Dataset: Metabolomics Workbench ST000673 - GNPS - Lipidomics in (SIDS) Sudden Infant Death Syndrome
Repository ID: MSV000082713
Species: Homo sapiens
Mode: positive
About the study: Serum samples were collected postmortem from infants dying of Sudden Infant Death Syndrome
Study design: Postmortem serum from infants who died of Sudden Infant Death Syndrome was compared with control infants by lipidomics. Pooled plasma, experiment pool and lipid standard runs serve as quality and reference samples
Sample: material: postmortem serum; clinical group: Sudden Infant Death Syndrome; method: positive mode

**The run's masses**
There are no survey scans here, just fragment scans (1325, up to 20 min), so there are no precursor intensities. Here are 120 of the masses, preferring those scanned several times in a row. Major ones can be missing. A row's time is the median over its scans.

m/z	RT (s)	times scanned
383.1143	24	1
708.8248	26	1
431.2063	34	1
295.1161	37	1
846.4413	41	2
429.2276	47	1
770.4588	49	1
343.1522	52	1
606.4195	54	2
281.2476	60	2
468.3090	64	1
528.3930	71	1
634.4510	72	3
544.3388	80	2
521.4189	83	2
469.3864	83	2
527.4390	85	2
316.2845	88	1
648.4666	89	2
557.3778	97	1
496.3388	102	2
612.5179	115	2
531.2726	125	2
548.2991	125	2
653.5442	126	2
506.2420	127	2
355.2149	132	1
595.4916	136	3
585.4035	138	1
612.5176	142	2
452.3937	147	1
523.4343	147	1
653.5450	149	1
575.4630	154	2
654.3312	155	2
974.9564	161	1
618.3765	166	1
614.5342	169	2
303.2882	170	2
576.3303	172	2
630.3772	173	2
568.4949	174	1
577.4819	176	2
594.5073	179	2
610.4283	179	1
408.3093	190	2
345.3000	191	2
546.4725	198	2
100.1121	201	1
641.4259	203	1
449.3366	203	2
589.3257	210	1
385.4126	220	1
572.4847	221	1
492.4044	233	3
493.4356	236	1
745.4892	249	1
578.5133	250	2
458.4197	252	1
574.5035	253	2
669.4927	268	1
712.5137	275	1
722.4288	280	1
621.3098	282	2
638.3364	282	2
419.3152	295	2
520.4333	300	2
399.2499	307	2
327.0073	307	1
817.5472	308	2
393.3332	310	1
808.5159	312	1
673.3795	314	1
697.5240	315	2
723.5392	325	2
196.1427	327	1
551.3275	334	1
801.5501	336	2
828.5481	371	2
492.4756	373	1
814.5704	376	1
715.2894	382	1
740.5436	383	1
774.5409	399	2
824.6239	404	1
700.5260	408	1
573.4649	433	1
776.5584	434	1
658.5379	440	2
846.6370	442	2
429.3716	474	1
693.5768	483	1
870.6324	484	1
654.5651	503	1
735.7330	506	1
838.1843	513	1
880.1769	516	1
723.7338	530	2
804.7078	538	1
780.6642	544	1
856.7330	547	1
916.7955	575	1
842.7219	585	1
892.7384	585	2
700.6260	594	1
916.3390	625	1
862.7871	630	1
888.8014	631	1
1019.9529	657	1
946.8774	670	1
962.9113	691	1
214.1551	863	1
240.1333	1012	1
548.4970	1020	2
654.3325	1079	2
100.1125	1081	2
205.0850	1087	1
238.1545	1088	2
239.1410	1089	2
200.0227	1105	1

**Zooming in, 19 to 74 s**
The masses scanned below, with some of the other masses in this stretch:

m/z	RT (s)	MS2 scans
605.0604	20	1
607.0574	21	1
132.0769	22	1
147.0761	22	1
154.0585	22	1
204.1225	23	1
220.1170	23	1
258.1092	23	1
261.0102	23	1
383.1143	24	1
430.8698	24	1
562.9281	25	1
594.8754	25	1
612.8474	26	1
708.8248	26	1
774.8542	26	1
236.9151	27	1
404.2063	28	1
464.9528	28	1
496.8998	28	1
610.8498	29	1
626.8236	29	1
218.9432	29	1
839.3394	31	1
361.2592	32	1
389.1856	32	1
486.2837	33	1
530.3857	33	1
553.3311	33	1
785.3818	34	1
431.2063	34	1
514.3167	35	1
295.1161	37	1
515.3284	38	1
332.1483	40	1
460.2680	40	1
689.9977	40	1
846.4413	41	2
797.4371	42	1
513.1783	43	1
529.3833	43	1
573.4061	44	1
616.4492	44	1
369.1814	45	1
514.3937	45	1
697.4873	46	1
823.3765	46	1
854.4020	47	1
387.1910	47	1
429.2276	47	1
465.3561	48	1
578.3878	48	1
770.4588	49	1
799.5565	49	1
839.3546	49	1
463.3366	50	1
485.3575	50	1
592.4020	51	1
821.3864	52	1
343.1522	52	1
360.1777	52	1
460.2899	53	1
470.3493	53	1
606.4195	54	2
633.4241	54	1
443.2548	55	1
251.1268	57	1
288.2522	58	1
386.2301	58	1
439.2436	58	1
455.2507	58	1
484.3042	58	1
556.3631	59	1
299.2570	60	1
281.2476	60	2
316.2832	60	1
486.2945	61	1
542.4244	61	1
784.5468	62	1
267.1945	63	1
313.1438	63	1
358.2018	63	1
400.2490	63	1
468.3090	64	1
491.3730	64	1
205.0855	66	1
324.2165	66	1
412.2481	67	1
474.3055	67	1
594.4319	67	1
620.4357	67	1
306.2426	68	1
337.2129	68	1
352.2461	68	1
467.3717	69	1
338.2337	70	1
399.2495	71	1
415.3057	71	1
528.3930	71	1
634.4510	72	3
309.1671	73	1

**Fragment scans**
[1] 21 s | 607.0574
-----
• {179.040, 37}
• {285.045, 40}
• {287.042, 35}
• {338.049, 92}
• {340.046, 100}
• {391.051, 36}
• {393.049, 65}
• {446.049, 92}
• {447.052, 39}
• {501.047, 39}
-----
Formula candidates: C17H25N2O18P2+, score 0.17.

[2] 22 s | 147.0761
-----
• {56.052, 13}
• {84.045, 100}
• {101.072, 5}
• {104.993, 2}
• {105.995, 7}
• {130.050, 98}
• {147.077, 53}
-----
Glutamine, NC(=O)CCC(N)C(=O)O; C5H10N2O3, [M+H]+. No standard was run.
Structure candidates for C5H10N2O3 [M+H]+, most likely first: Glutamine, NC(=O)CCC(N)C(=O)O (91%); other (9%)
Peak formulas, by exact mass: 84.045 = C4H6NO+ loss of CH5NO2; 101.072 = C4H9N2O+ loss of CH2O2; 130.050 = C5H8NO3+ loss of NH3; 147.077 = C5H11N2O3+ precursor

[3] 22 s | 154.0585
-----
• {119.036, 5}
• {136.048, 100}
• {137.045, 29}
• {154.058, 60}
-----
C4H9N3NaO2+; most likely C4H9N3O2 as [M+Na]+. No structure assigned.
Structure candidates for C4H9N3O2 [M+Na]+, most likely first: Creatine, CN(CC(=O)O)C(=N)N (32%); 3-Guanidinopropionic acid, NC(N)=NCCC(=O)O (4%); other (64%)
Peak formulas, by exact mass: 136.048 = C4H7N3NaO+ loss of H2O; 154.058 = C4H9N3NaO2+ precursor

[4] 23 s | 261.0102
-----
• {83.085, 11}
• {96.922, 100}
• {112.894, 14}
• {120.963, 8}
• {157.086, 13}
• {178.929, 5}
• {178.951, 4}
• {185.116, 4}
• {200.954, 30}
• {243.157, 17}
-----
Reads as inorganic or metal-containing ion.

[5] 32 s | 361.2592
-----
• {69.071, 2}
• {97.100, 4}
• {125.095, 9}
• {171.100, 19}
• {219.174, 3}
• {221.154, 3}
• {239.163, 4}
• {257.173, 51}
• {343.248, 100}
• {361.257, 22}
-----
C19H37O6+; most likely C19H36O6 as [M+H]+. No structure assigned.
Structure candidates for C19H36O6 [M+H]+, most likely first: bis(5-hydroxypentyl) nonanedioate, O=C(CCCCCCCC(=O)OCCCCCO)OCCCCCO (18%); other (82%)
Peak formulas, by exact mass: 125.095 = C8H13O+; 171.100 = C9H15O3+; 343.248 = C19H35O5+ loss of H2O; 361.257 = C19H37O6+ precursor

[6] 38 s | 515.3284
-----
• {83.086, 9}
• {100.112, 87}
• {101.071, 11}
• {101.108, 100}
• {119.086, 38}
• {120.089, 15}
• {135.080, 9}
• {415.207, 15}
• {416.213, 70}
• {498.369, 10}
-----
By mass alone: 119.086 C9H11+, 101.108 C5H13N2+, 101.071 C4H9N2O+, 100.112 C6H14N+, 83.086 C6H11+.

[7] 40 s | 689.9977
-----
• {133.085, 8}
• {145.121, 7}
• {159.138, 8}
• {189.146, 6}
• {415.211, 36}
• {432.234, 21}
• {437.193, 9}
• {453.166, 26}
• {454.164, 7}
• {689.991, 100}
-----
Unassigned.

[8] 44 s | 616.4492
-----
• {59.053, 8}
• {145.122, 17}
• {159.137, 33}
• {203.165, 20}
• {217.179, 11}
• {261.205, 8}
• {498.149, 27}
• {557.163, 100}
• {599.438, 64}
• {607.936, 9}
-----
No confident match or formula.

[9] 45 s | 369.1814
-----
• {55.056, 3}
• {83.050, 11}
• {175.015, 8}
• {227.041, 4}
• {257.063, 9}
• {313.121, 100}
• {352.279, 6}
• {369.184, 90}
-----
Mass differences fit C4H8 to 313.121. By mass alone: 83.050 C5H7O+.

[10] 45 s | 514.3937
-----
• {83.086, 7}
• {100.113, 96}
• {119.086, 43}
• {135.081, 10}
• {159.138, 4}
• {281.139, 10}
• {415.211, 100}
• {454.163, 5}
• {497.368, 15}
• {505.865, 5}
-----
Mass differences fit NH3 to 497.368. By mass alone: 135.081 C9H11O+, 119.086 C9H11+, 100.113 C6H14N+, 83.086 C6H11+.

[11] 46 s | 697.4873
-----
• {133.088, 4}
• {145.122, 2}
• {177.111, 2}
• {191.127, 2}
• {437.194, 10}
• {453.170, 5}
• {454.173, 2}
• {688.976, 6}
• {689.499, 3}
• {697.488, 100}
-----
No confident match or formula.

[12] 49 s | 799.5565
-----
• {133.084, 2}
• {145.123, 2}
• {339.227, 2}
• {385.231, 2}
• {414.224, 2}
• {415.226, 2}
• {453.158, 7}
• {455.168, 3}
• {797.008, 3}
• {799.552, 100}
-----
By mass alone: 145.123 C8H17O2+.

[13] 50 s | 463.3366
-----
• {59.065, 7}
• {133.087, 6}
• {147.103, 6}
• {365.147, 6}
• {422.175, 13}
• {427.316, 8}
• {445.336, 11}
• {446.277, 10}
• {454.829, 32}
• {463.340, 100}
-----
Mass differences fit 2 H2O to 427.316. By mass alone: 133.087 C6H13O3+.

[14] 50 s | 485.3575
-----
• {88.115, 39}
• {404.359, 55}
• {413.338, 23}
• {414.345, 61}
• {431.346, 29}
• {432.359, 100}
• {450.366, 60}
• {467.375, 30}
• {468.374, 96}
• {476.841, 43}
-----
Unknown.

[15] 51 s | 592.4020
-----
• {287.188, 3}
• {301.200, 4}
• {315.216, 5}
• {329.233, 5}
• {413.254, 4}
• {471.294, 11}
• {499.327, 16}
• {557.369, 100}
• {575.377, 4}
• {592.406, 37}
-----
Mass differences fit H2O + NH3 to 557.369.

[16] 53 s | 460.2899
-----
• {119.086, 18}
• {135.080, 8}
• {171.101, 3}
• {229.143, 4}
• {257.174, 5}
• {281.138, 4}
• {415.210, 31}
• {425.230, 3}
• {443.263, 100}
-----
Mass differences fit NH3 to 443.263. By mass alone: 119.086 C9H11+.

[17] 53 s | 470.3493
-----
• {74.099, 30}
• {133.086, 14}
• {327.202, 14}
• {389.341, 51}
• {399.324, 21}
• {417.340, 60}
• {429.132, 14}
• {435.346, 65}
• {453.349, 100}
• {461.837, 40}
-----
Unknown.

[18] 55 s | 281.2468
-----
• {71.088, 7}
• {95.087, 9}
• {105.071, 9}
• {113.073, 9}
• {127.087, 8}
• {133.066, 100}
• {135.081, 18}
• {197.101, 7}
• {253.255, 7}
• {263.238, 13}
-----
Mass differences fit H2O to 263.238. Formula candidates: C18H33O2+, score 0.90. If right, neutral C18H32O2, [M+H]+. Under C18H33O2+: assigned ions: 263.238 C18H31O+, 135.081 C9H11O+, 105.071 C8H9+, 95.087 C7H11+.

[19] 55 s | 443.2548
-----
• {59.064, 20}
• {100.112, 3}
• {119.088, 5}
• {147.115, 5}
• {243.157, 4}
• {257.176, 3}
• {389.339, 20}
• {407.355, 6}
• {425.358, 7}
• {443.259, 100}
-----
By mass alone: 100.112 C6H14N+.

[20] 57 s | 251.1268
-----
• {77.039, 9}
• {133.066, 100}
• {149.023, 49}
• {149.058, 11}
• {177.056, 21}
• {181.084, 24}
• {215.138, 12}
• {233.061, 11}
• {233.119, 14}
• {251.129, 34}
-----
C14H19O4+; most likely C14H18O4 as [M+H]+. No structure assigned. A better scan would help confirm this.
Peak formulas, by exact mass: 77.039 = C6H5+; 133.066 = C9H9O+; 149.023 = C8H5O3+; 177.056 = C10H9O3+ loss of C4H10O; 251.129 = C14H19O4+ precursor

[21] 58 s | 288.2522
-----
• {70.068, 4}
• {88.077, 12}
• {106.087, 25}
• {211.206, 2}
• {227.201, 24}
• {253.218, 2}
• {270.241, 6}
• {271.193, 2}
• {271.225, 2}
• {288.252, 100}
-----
Likely Lauryl diethanolamide, CCCCCCCCCCCC(=O)N(CCO)CCO or a close isomer (C16H33NO3, [M+H]+). Likely class: Fatty Acyls.
Peak formulas, by exact mass: 106.087 = C4H12NO2+; 211.206 = C14H27O+ loss of C2H7NO2; 227.201 = C14H27O2+ loss of C2H7NO; 253.218 = C16H29O2+ loss of H2O + NH3; 270.241 = C16H32NO2+ loss of H2O; 271.225 = C16H31O3+ loss of NH3; 288.252 = C16H34NO3+ precursor

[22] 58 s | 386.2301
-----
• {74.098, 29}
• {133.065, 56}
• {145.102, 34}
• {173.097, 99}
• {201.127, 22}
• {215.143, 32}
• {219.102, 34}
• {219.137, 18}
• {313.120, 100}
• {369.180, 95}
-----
By mass alone: 145.102 C11H13+.

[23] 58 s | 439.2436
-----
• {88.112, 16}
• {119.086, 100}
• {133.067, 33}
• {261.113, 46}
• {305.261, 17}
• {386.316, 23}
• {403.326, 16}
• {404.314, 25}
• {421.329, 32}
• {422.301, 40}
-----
By mass alone: 119.086 C9H11+, 88.112 C5H14N+.

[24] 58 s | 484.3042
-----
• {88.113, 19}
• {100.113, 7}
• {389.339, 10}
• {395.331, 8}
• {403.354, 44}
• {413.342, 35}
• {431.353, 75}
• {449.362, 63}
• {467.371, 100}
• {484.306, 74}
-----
By mass alone: 100.113 C6H14N+, 88.113 C5H14N+.

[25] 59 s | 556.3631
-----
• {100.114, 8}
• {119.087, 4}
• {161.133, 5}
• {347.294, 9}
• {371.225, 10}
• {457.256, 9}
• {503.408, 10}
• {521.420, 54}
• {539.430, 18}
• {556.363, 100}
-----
Best ion formula, uncertain: C33H50NO6+. This spectrum alone may not be enough to confirm it.

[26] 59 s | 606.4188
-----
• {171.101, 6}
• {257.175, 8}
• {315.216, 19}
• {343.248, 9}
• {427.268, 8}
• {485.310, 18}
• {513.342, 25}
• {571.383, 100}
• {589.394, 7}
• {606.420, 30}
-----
C31H60NO10+; most likely C31H56O10 as [M+NH4]+. No structure assigned.
Peak formulas, by exact mass: 171.101 = C9H15O3+; 257.175 = C14H25O4+; 315.216 = C17H31O5+; 343.248 = C19H35O5+; 513.342 = C28H49O8+; 571.383 = C31H55O9+ loss of H2O + NH3; 589.394 = C31H57O10+ loss of NH3; 606.420 = C31H60NO10+ precursor

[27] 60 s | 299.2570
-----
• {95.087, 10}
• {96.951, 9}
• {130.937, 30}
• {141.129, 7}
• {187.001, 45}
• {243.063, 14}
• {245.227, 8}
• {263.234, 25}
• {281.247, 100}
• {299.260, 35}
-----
Ion formula C18H35O3+; adduct and structure open. A better scan would help confirm this.

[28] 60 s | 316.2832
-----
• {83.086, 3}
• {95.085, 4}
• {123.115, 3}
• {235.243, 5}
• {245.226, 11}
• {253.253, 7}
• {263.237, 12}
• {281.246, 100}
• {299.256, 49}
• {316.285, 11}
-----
C18H38NO3+; most likely C18H34O3 as [M+NH4]+. No structure assigned.
Structure candidates for C18H34O3 [M+NH4]+, most likely first: 10-Oxooctadecanoic acid, CCCCCCCCC(=O)CCCCCCCCC(=O)O (19%); FA 18:1+1O, CCCCCCCCC1OC1CCCCCCCC(=O)O (13%); 9-Oxooctadecanoic acid, CCCCCCCCCC(=O)CCCCCCCC(=O)O (10%); 8-oxo-octadecanoic acid, CCCCCCCCCCC(=O)CCCCCCC(=O)O (3%); 12-Oxooctadecanoic acid, CCCCCCC(=O)CCCCCCCCCCC(=O)O (3%); other (52%)
Peak formulas, by exact mass: 235.243 = C17H31+; 245.226 = C18H29+; 253.253 = C17H33O+ loss of CH5NO2; 263.237 = C18H31O+ loss of 2 H2O + NH3; 281.246 = C18H33O2+ loss of H2O + NH3; 299.256 = C18H35O3+ loss of NH3; 316.285 = C18H38NO3+ precursor

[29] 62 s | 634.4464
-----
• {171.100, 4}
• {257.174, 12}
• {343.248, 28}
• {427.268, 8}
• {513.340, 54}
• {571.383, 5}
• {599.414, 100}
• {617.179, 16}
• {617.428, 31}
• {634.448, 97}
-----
C33H64NO10+; most likely C33H60O10 as [M+NH4]+. No structure assigned.
Structure candidates for C33H60O10 [M+NH4]+, most likely first: CC(C)(CO)COC(=O)CCCCCCCC(=O)OCC(C)(C)COC(=O)CCCCCCCC(=O)OCC(C)(C)CO (in silico) (17%); other (83%)
Peak formulas, by exact mass: 171.100 = C9H15O3+; 257.174 = C14H25O4+; 343.248 = C19H35O5+; 571.383 = C31H55O9+; 599.414 = C33H59O9+ loss of H2O + NH3; 617.428 = C33H61O10+ loss of NH3; 634.448 = C33H64NO10+ precursor

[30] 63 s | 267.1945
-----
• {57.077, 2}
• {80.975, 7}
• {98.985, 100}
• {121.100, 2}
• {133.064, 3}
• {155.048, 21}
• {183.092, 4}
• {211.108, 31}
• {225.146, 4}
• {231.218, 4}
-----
Best ion formula, uncertain: C16H27O3+. This spectrum alone may not be enough to confirm it. Some main peaks are unassigned, so the spectrum may be mixed.

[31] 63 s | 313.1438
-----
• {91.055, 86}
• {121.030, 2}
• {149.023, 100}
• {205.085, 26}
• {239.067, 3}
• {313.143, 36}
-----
Likely Benzyl butyl phthalate, CCCCOC(=O)c1ccccc1C(=O)OCc1ccccc1 or a close isomer (C19H20O4, [M+H]+).
Structure candidates for C19H20O4 [M+H]+, most likely first: Benzyl butyl phthalate, CCCCOC(=O)c1ccccc1C(=O)OCc1ccccc1 (45%); other (55%)
Peak formulas, by exact mass: 91.055 = C7H7+; 149.023 = C8H5O3+; 205.085 = C12H13O3+; 313.143 = C19H21O4+ precursor

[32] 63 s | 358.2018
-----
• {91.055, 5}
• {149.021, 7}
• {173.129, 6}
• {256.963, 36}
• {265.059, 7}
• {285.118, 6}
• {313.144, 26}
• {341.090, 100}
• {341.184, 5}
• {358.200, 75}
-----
Mass differences fit C2H7N to 313.144. By mass alone: 91.055 C7H7+.

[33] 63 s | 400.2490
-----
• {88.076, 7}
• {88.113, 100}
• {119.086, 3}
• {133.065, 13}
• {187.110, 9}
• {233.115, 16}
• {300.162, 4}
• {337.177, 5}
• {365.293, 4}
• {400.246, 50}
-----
By mass alone: 88.113 C5H14N+, 88.076 C4H10NO+.

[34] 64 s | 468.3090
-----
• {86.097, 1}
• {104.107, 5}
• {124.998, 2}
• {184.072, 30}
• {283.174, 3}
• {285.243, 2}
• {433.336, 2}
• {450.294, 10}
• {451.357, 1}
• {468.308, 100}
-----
LPC 14:0, C22H46NO7P, [M+H]+; lysophosphatidylcholine by its class-specific fragments.
Peak formulas, by exact mass: 104.107 = C5H14NO+; 285.243 = C17H33O3+; 468.308 = C22H47NO7P+ precursor

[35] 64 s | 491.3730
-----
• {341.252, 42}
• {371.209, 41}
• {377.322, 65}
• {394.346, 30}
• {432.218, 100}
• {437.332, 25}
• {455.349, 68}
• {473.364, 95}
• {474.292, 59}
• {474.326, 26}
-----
Best ion formula, uncertain: C30H51O5+.

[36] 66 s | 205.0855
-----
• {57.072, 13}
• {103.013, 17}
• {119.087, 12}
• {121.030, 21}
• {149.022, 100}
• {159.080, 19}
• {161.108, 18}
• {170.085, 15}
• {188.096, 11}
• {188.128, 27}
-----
Ion formula C12H13O3+; adduct and structure open. Some main peaks are unassigned, so the spectrum may be mixed.

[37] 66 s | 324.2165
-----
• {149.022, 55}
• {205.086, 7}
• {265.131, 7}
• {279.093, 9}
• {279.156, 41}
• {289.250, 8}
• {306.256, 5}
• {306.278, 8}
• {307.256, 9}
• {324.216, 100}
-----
Best ion formula, uncertain: C18H30NO4+. This spectrum alone may not be enough to confirm it.

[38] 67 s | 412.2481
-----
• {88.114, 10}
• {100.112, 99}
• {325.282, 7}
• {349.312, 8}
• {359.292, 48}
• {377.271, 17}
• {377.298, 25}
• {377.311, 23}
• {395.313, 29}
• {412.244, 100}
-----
By mass alone: 100.112 C6H14N+.

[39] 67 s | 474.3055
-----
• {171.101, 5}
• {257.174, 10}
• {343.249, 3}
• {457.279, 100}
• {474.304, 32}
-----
Mass differences fit NH3 to 457.279. Formula candidates: C24H44NO8+, score 0.84. If right, neutral C24H40O8, [M+NH4]+. Under C24H44NO8+: assigned ions: 457.279 C24H41O8+, 257.174 C14H25O4+, 171.101 C9H15O3+.

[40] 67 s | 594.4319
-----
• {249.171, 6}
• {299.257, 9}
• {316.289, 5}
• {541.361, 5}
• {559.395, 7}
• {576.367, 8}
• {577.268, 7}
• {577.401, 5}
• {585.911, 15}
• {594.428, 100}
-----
Mass differences fit H2O + NH3 to 559.395.

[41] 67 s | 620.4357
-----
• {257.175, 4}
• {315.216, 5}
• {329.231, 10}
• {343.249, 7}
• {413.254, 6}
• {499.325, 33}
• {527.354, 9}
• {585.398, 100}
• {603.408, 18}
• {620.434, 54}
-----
Mass differences fit NH3 to 603.408, H2O + NH3 to 585.398.

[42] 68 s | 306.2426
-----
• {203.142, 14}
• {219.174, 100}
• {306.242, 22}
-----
Ion formula C19H32NO2+; adduct and structure open. Likely class: Benzene and substituted derivatives.
Peak formulas, by exact mass: 203.142 = C14H19O+; 219.174 = C15H23O+ loss of C4H9NO; 306.242 = C19H32NO2+ precursor

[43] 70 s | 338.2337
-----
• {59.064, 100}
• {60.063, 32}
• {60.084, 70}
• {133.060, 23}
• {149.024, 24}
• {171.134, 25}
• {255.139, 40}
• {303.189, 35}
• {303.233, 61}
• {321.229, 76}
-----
No annotation.

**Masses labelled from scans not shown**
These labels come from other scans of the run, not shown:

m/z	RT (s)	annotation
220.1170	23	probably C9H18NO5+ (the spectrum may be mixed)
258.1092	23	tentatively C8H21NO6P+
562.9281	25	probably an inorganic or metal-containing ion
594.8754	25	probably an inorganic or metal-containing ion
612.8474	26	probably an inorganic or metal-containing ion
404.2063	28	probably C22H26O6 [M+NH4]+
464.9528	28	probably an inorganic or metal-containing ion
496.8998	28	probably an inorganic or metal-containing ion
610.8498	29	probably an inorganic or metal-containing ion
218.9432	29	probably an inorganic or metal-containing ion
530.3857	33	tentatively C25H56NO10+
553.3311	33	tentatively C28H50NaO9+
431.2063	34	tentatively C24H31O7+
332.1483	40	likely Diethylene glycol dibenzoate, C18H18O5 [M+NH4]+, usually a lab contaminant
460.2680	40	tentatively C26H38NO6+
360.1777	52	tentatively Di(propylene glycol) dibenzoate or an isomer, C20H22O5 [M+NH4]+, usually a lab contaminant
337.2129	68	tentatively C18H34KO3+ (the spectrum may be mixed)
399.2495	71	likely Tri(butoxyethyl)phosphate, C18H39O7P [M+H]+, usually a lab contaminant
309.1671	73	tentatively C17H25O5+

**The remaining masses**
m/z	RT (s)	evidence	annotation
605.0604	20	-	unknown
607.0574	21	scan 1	unknown
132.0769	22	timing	probably [M+H]+ of the molecule that gives 154.0585 (C4H9N3O2)
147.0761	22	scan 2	Glutamine, C5H10N2O3 [M+H]+
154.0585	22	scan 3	probably C4H9N3O2 [M+Na]+
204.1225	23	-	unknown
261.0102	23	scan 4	probably an inorganic or metal-containing ion
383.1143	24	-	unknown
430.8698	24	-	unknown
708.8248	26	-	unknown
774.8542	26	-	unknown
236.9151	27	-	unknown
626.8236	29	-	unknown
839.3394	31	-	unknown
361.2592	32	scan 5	probably C19H36O6 [M+H]+
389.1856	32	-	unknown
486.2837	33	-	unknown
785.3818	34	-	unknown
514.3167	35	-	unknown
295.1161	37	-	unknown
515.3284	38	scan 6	unknown
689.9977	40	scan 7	unknown
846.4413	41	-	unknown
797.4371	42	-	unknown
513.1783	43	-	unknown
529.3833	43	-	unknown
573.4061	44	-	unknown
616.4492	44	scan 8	unknown
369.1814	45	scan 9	unknown
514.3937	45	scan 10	unknown
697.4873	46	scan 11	unknown
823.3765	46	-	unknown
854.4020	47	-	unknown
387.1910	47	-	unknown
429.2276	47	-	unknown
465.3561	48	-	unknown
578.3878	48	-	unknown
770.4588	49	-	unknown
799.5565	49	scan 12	unknown
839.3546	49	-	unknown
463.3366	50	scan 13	unknown
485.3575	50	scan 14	unknown
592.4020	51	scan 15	unknown
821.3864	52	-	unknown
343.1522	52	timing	probably [M+H]+ of the molecule that gives 360.1777 (tentatively Di(propylene glycol) dibenzoate or an isomer), usually a lab contaminant
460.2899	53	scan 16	unknown
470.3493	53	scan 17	unknown
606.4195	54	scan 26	probably C31H56O10 [M+NH4]+
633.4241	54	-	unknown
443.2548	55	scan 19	unknown
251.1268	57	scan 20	probably C14H18O4 [M+H]+
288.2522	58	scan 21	likely Lauryl diethanolamide or an isomer, C16H33NO3 [M+H]+, usually a lab contaminant
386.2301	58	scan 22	unknown
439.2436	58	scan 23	unknown
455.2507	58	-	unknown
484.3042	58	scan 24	unknown
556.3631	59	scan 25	tentatively C33H50NO6+
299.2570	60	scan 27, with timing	probably [M+H]+ of the molecule that gives 316.2832 (C18H34O3)
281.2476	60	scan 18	unknown
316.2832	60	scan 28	probably C18H34O3 [M+NH4]+
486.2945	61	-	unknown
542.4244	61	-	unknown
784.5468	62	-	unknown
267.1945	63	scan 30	tentatively C16H27O3+ (the spectrum may be mixed)
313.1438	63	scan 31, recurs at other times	likely Benzyl butyl phthalate or an isomer, C19H20O4 [M+H]+, usually a lab contaminant (perhaps background, or a peak's tail)
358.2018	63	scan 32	unknown
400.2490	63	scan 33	unknown
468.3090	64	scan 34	LPC 14:0, C22H46NO7P [M+H]+
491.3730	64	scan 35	tentatively C30H51O5+
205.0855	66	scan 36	probably C12H13O3+ (the spectrum may be mixed)
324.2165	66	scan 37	tentatively C18H30NO4+
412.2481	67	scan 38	unknown
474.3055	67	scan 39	unknown
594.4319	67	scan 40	unknown
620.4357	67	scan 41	unknown
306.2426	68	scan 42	C19H32NO2+
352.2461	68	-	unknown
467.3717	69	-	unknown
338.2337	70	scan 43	unknown
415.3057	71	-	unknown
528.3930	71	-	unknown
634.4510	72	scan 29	probably C33H60O10 [M+NH4]+

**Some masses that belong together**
- At 22 s, 2 masses probably come from one molecule, C4H9N3O2: 154.0585 [M+Na]+ and 132.0769 [M+H]+.
- At 52 s, 2 masses probably come from one molecule, tentatively Di(propylene glycol) dibenzoate or an isomer (C20H22O5), usually a lab contaminant: 360.1777 [M+NH4]+ and 343.1522 [M+H]+.
- At 60 s, 2 masses probably come from one molecule, C18H34O3: 316.2832 [M+NH4]+ and 299.2570 [M+H]+.